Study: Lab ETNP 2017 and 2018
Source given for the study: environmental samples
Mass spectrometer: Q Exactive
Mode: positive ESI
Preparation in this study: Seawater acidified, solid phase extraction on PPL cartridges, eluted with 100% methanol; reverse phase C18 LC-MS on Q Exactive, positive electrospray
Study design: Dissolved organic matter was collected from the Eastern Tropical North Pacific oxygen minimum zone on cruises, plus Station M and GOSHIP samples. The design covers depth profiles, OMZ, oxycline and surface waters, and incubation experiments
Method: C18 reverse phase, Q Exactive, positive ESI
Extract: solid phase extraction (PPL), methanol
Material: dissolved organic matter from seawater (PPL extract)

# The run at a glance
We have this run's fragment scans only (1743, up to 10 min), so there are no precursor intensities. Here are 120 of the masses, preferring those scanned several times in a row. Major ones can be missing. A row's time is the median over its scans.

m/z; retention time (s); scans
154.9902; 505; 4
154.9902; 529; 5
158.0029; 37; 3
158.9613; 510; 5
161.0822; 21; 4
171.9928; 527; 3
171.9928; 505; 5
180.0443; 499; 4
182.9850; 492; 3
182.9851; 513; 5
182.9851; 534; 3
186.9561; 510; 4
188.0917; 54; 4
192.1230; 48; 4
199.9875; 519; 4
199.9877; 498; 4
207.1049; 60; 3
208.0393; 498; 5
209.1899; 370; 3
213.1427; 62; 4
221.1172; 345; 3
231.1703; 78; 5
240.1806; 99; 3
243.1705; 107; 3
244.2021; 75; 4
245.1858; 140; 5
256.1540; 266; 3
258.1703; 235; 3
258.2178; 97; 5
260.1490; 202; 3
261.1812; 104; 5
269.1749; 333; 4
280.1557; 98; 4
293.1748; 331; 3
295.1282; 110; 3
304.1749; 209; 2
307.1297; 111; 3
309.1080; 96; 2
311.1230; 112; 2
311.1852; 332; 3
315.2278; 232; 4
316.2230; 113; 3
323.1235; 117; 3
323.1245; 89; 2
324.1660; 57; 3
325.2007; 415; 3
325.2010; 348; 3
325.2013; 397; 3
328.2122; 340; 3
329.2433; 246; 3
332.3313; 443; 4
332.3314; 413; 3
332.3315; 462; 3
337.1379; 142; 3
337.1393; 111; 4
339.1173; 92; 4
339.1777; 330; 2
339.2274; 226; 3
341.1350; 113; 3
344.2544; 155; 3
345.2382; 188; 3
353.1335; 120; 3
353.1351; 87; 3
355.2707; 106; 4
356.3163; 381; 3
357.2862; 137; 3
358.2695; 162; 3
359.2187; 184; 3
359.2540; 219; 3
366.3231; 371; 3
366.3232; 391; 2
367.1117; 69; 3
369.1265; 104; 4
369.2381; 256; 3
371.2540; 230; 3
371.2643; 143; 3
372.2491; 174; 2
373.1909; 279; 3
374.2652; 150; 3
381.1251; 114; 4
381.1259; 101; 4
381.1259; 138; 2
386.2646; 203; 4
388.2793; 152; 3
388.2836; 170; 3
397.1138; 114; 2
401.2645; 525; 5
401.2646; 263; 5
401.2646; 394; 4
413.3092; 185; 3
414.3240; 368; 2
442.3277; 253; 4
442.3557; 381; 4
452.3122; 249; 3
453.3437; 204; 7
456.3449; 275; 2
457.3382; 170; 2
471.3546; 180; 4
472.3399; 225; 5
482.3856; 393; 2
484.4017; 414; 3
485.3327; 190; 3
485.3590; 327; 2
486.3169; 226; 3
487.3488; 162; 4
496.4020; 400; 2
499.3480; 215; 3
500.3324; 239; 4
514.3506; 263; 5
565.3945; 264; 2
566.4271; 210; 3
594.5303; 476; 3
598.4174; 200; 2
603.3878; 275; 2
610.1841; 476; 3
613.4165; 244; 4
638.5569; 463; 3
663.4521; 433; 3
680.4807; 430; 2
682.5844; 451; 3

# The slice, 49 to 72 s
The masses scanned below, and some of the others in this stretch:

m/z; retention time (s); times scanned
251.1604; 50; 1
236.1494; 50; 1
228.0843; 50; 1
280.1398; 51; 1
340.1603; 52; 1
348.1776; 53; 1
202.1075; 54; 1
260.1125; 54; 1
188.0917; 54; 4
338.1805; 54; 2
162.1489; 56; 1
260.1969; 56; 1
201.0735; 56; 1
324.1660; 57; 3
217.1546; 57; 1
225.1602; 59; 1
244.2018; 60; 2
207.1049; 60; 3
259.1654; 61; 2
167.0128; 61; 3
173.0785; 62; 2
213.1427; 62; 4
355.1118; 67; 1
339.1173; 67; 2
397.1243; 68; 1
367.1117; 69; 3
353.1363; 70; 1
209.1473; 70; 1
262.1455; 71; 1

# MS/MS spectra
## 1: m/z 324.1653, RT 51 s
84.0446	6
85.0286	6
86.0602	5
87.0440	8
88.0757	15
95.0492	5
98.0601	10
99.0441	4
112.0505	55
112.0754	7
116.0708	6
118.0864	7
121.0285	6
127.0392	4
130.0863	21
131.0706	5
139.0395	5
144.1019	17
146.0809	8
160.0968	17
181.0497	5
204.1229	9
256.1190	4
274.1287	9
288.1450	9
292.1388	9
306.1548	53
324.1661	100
C13H26NO8+; most likely C13H25NO8 as [M+H]+. No structure assigned. This scan alone may not settle the call.
Peaks:
- 324.1661 C13H26NO8+ (precursor)
- 306.1548 C13H24NO7+ loss of H2O
- 292.1388 C12H22NO7+ loss of CH4O
- 288.1450 C13H22NO6+ loss of 2 H2O
- 274.1287 C12H20NO6+
- 256.1190 C12H18NO5+
- 204.1229 C9H18NO4+
- 160.0968 C7H14NO3+
- 146.0809 C6H12NO3+
- 144.1019 C7H14NO2+
- 139.0395 C7H7O3+
- 131.0706 C6H11O3+
- 130.0863 C6H12NO2+
- 127.0392 C6H7O3+
- 121.0285 C7H5O2+
- 118.0864 C5H12NO2+
- 116.0708 C5H10NO2+
- 112.0754 C6H10NO+
- 99.0441 C5H7O2+
- 98.0601 C5H8NO+
- 95.0492 C6H7O+
- 88.0757 C4H10NO+
- 87.0440 C4H7O2+
- 86.0602 C4H8NO+
- 85.0286 C4H5O2+
- 84.0446 C4H6NO+

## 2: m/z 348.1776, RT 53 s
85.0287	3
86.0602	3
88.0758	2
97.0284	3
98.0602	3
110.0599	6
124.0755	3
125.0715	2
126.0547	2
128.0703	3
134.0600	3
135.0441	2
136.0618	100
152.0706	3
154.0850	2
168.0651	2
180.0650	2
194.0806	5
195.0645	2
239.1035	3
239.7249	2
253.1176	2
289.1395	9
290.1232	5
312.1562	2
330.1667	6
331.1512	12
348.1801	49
Best ion formula, uncertain: C14H26N3O7+. This scan alone may not settle the call.

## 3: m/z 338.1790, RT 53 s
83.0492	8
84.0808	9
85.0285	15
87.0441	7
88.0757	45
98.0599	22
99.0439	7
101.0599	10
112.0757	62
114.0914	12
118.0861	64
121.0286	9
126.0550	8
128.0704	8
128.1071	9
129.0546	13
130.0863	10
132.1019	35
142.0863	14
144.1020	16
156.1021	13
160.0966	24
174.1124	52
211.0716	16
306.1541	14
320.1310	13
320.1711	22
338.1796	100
C14H28NO8+; most likely C14H27NO8 as [M+H]+. No structure assigned.
Peaks:
- 338.1796 C14H28NO8+ (precursor)
- 320.1711 C14H26NO7+ loss of H2O
- 306.1541 C13H24NO7+ loss of CH4O
- 174.1124 C8H16NO3+
- 160.0966 C7H14NO3+
- 156.1021 C8H14NO2+
- 144.1020 C7H14NO2+
- 142.0863 C7H12NO2+
- 132.1019 C6H14NO2+
- 130.0863 C6H12NO2+
- 129.0546 C6H9O3+
- 128.1071 C7H14NO+
- 128.0704 C6H10NO2+
- 126.0550 C6H8NO2+
- 121.0286 C7H5O2+
- 118.0861 C5H12NO2+
- 114.0914 C6H12NO+
- 112.0757 C6H10NO+
- 101.0599 C5H9O2+
- 99.0439 C5H7O2+
- 98.0599 C5H8NO+
- 88.0757 C4H10NO+
- 87.0441 C4H7O2+
- 85.0285 C4H5O2+
- 84.0808 C5H10N+
- 83.0492 C5H7O+

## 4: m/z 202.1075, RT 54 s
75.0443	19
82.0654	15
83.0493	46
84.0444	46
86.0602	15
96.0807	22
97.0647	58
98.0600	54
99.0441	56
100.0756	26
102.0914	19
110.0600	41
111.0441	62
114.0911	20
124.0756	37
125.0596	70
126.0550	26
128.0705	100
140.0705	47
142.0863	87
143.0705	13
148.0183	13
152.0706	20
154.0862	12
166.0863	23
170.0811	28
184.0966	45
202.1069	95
The ion is C9H16NO4+.
Peaks:
- 202.1069 C9H16NO4+ (precursor)
- 184.0966 C9H14NO3+ loss of H2O
- 170.0811 C8H12NO3+ loss of CH4O
- 166.0863 C9H12NO2+ loss of 2 H2O
- 154.0862 C8H12NO2+ loss of CH4O2
- 152.0706 C8H10NO2+
- 143.0705 C7H11O3+ loss of C2H5NO
- 142.0863 C7H12NO2+ loss of C2H4O2
- 140.0705 C7H10NO2+ loss of C2H6O2
- 128.0705 C6H10NO2+ loss of C3H6O2
- 126.0550 C6H8NO2+ loss of C3H8O2
- 125.0596 C7H9O2+ loss of C2H7NO2
- 124.0756 C7H10NO+ loss of C2H6O3
- 114.0911 C6H12NO+ loss of C3H4O3
- 111.0441 C6H7O2+ loss of C3H9NO2
- 110.0600 C6H8NO+ loss of C3H8O3
- 102.0914 C5H12NO+
- 100.0756 C5H10NO+
- 99.0441 C5H7O2+
- 98.0600 C5H8NO+
- 97.0647 C6H9O+
- 96.0807 C6H10N+
- 86.0602 C4H8NO+
- 84.0444 C4H6NO+
- 83.0493 C5H7O+
- 82.0654 C5H8N+
- 75.0443 C3H7O2+

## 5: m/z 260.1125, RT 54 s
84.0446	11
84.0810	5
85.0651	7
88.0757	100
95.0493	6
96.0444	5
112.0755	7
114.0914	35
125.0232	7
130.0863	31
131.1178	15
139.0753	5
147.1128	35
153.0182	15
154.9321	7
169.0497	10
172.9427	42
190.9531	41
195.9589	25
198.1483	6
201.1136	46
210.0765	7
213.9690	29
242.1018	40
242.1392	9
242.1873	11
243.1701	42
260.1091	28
Precursor loses H2O to 242.1018, C3H9NO2 to 169.0497. By mass alone: 130.0863 C6H12NO2+, 125.0232 C6H5O3+, 114.0914 C6H12NO+, 96.0444 C5H6NO+, 95.0493 C6H7O+, 88.0757 C4H10NO+, 85.0651 C5H9O+, 84.0810 C5H10N+, 84.0446 C4H6NO+. Formula: undetermined. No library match.

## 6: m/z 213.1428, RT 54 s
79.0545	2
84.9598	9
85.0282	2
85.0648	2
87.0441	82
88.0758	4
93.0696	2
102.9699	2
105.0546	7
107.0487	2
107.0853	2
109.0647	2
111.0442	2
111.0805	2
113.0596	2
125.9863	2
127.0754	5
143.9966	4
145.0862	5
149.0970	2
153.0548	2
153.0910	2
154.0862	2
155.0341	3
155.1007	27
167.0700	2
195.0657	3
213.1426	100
Formula: undetermined. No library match.

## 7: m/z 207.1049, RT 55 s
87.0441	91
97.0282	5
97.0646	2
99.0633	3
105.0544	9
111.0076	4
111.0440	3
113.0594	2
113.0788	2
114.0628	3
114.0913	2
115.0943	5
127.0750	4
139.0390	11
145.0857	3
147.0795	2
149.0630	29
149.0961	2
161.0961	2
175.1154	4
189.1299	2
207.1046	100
Best ion formula, uncertain: C9H19O3S+.
Peaks:
- 207.1046 C9H19O3S+ (precursor)
- 149.0630 C6H13O2S+ loss of C3H6O
- 127.0750 C7H11O2+
- 105.0544 C4H9O3+
- 97.0282 C5H5O2+
- 87.0441 C4H7O2+

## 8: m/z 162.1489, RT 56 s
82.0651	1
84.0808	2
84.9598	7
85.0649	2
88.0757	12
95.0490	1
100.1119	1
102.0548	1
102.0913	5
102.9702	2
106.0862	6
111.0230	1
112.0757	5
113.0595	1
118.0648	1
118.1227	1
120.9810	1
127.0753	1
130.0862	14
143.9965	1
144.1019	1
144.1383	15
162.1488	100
C8H20NO2+; most likely C8H19NO2 as [M+H]+. No structure assigned.
Peaks:
- 162.1488 C8H20NO2+ (precursor)
- 144.1383 C8H18NO+ loss of H2O
- 118.1227 C6H16NO+ loss of C2H4O
- 106.0862 C4H12NO2+ loss of C4H8
- 102.0913 C5H12NO+ loss of C3H8O
- 100.1119 C6H14N+ loss of C2H6O2
- 88.0757 C4H10NO+ loss of C4H10O
- 85.0649 C5H9O+
- 84.0808 C5H10N+
- 82.0651 C5H8N+
Structure candidates, most likely first:
- 2-[butyl(2-hydroxyethyl)amino]ethanol, CCCCN(CCO)CCO as [M+H]+: 43%
- octanoate, CCCCCCCC(=O)O as [M+NH4]+: 4%
- something else: 53%

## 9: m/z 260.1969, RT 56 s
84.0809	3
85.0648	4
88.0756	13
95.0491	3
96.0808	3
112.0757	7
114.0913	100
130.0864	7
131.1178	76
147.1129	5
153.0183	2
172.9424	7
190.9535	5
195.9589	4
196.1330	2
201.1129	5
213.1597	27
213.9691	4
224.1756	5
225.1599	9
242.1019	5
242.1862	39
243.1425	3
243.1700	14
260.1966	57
C12H26N3O3+; most likely C12H25N3O3 as [M+H]+. No structure assigned.
Peaks:
- 260.1966 C12H26N3O3+ (precursor)
- 243.1700 C12H23N2O3+ loss of NH3
- 242.1862 C12H24N3O2+ loss of H2O
- 225.1599 C12H21N2O2+ loss of H2O + NH3
- 224.1756 C12H22N3O+ loss of 2 H2O
- 213.1597 C11H21N2O2+ loss of CH5NO
- 147.1129 C6H15N2O2+
- 131.1178 C6H15N2O+
- 130.0864 C6H12NO2+
- 114.0913 C6H12NO+
- 112.0757 C6H10NO+
- 88.0756 C4H10NO+

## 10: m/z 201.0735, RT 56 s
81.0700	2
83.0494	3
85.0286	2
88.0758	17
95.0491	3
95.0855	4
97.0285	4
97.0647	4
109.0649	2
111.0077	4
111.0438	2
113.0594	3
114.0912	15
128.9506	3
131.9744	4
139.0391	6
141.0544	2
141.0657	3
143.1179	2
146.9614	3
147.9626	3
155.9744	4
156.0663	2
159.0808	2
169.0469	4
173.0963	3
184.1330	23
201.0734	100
Best ion formula, uncertain: C7H14NaO5+. The call may need more than this one scan.

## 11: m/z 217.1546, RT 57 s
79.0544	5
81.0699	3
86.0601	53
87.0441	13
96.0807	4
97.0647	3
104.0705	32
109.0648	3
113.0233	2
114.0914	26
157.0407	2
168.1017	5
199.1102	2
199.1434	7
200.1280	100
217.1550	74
C10H21N2O3+; most likely C10H20N2O3 as [M+H]+. No structure assigned. Likely class: Carboxylic acids and derivatives.
Peaks:
- 217.1550 C10H21N2O3+ (precursor)
- 200.1280 C10H18NO3+ loss of NH3
- 199.1434 C10H19N2O2+ loss of H2O
- 168.1017 C9H14NO2+
- 114.0914 C6H12NO+
- 104.0705 C4H10NO2+
- 87.0441 C4H7O2+
- 86.0601 C4H8NO+
- 79.0544 C6H7+
Structure candidates for C10H20N2O3 [M+H]+, most likely first:
- 4-(6-aminohexanoylamino)butanoic acid, NCCCCCC(=O)NCCCC(=O)O (in silico): 17%
- something else: 83%

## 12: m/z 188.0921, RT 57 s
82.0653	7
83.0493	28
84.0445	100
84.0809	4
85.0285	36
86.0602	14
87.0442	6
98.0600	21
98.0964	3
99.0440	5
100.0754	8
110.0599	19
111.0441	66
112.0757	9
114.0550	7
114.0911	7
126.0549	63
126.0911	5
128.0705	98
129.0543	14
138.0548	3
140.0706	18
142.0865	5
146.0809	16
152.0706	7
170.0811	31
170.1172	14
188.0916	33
The ion is C8H14NO4+. Likely class: Organooxygen compounds.
Peaks:
- 188.0916 C8H14NO4+ (precursor)
- 170.0811 C8H12NO3+ loss of H2O
- 152.0706 C8H10NO2+ loss of 2 H2O
- 146.0809 C6H12NO3+ loss of C2H2O
- 142.0865 C7H12NO2+ loss of CH2O2
- 140.0706 C7H10NO2+ loss of CH4O2
- 129.0543 C6H9O3+ loss of C2H5NO
- 128.0705 C6H10NO2+ loss of C2H4O2
- 126.0911 C7H12NO+ loss of CH2O3
- 126.0549 C6H8NO2+ loss of C2H6O2
- 114.0911 C6H12NO+ loss of C2H2O3
- 114.0550 C5H8NO2+ loss of C3H6O2
- 112.0757 C6H10NO+ loss of C2H4O3
- 111.0441 C6H7O2+ loss of C2H7NO2
- 110.0599 C6H8NO+ loss of C2H6O3
- 100.0754 C5H10NO+ loss of C3H4O3
- 99.0440 C5H7O2+ loss of C3H7NO2
- 98.0600 C5H8NO+ loss of C3H6O3
- 87.0442 C4H7O2+
- 86.0602 C4H8NO+
- 85.0285 C4H5O2+
- 84.0445 C4H6NO+
- 83.0493 C5H7O+
- 82.0653 C5H8N+

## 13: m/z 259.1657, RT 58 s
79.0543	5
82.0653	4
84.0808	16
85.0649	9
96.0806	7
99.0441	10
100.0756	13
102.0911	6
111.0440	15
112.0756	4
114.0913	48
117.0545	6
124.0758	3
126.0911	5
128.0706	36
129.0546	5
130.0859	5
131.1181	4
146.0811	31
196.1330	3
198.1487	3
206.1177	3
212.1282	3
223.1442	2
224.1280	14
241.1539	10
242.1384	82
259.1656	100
C12H23N2O4+; most likely C12H22N2O4 as [M+H]+. No structure assigned.
Peaks:
- 259.1656 C12H23N2O4+ (precursor)
- 242.1384 C12H20NO4+ loss of NH3
- 241.1539 C12H21N2O3+ loss of H2O
- 224.1280 C12H18NO3+ loss of H2O + NH3
- 196.1330 C11H18NO2+ loss of CH5NO2
- 146.0811 C6H12NO3+
- 131.1181 C6H15N2O+
- 130.0859 C6H12NO2+
- 129.0546 C6H9O3+
- 128.0706 C6H10NO2+
- 126.0911 C7H12NO+
- 117.0545 C5H9O3+
- 114.0913 C6H12NO+
- 112.0756 C6H10NO+
- 111.0440 C6H7O2+
- 102.0911 C5H12NO+
- 100.0756 C5H10NO+
- 99.0441 C5H7O2+
- 96.0806 C6H10N+
- 85.0649 C5H9O+
- 84.0808 C5H10N+
- 82.0653 C5H8N+
- 79.0543 C6H7+

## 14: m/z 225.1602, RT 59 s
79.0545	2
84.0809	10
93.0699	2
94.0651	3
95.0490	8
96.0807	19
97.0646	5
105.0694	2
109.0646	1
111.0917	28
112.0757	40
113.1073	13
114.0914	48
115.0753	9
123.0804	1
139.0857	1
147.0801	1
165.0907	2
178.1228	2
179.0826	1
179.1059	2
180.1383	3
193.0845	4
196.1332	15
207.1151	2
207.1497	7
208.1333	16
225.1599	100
The ion is C12H21N2O2+.
Peaks:
- 225.1599 C12H21N2O2+ (precursor)
- 208.1333 C12H18NO2+ loss of NH3
- 207.1497 C12H19N2O+ loss of H2O
- 196.1332 C11H18NO2+ loss of CH3N
- 180.1383 C11H18NO+ loss of CH3NO
- 179.1059 C11H15O2+ loss of CH6N2
- 178.1228 C11H16NO+ loss of CH5NO
- 115.0753 C6H11O2+
- 114.0914 C6H12NO+
- 113.1073 C6H13N2+
- 112.0757 C6H10NO+
- 111.0917 C6H11N2+
- 97.0646 C6H9O+
- 96.0807 C6H10N+
- 95.0490 C6H7O+
- 94.0651 C6H8N+
- 84.0809 C5H10N+
- 79.0545 C6H7+

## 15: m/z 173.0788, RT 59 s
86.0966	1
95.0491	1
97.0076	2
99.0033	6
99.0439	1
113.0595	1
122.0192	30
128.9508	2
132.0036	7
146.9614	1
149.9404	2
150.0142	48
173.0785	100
Best ion formula, uncertain: C6H14NaO4+. This scan alone may not settle the call.

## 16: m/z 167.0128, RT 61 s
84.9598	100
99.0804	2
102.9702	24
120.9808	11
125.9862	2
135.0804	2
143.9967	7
Likely inorganic or metal-containing ion.

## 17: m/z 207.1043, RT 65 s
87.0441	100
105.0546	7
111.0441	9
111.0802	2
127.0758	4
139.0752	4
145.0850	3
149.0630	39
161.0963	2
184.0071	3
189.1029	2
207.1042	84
Best ion formula, uncertain: C9H19O3S+.
Peaks:
- 207.1042 C9H19O3S+ (precursor)
- 149.0630 C6H13O2S+ loss of C3H6O
- 127.0758 C7H11O2+
- 111.0441 C6H7O2+
- 105.0546 C4H9O3+
- 87.0441 C4H7O2+

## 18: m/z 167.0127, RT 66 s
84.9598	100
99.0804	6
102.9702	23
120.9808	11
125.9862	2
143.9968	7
Likely inorganic or metal-containing ion.

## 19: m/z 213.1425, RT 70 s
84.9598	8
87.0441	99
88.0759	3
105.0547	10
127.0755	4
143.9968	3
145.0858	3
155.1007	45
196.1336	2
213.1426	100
Formula: undetermined. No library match.

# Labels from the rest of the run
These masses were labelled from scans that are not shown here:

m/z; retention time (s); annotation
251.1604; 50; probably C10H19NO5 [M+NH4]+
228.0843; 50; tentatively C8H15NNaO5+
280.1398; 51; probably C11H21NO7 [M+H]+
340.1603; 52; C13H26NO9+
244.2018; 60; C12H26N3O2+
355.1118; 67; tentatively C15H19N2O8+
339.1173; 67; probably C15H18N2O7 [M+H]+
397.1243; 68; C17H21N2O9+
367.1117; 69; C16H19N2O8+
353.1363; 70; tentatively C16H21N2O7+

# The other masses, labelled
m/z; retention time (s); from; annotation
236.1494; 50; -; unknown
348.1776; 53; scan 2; tentatively C14H26N3O7+
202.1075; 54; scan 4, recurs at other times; C9H16NO4+ (perhaps background, or a peak's tail)
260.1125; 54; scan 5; unknown
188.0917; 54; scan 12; C8H14NO4+
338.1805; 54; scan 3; probably C14H27NO8 [M+H]+
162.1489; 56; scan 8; probably C8H19NO2 [M+H]+
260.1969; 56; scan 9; probably C12H25N3O3 [M+H]+
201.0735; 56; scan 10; tentatively C7H14NaO5+
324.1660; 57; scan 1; probably C13H25NO8 [M+H]+
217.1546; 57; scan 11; probably C10H20N2O3 [M+H]+
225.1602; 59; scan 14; C12H21N2O2+
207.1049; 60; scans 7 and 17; tentatively C9H19O3S+
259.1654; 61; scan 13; probably C12H22N2O4 [M+H]+
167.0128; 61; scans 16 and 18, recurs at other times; probably an inorganic or metal-containing ion (perhaps background, or a peak's tail)
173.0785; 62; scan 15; tentatively C6H14NaO4+
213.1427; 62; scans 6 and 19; unknown
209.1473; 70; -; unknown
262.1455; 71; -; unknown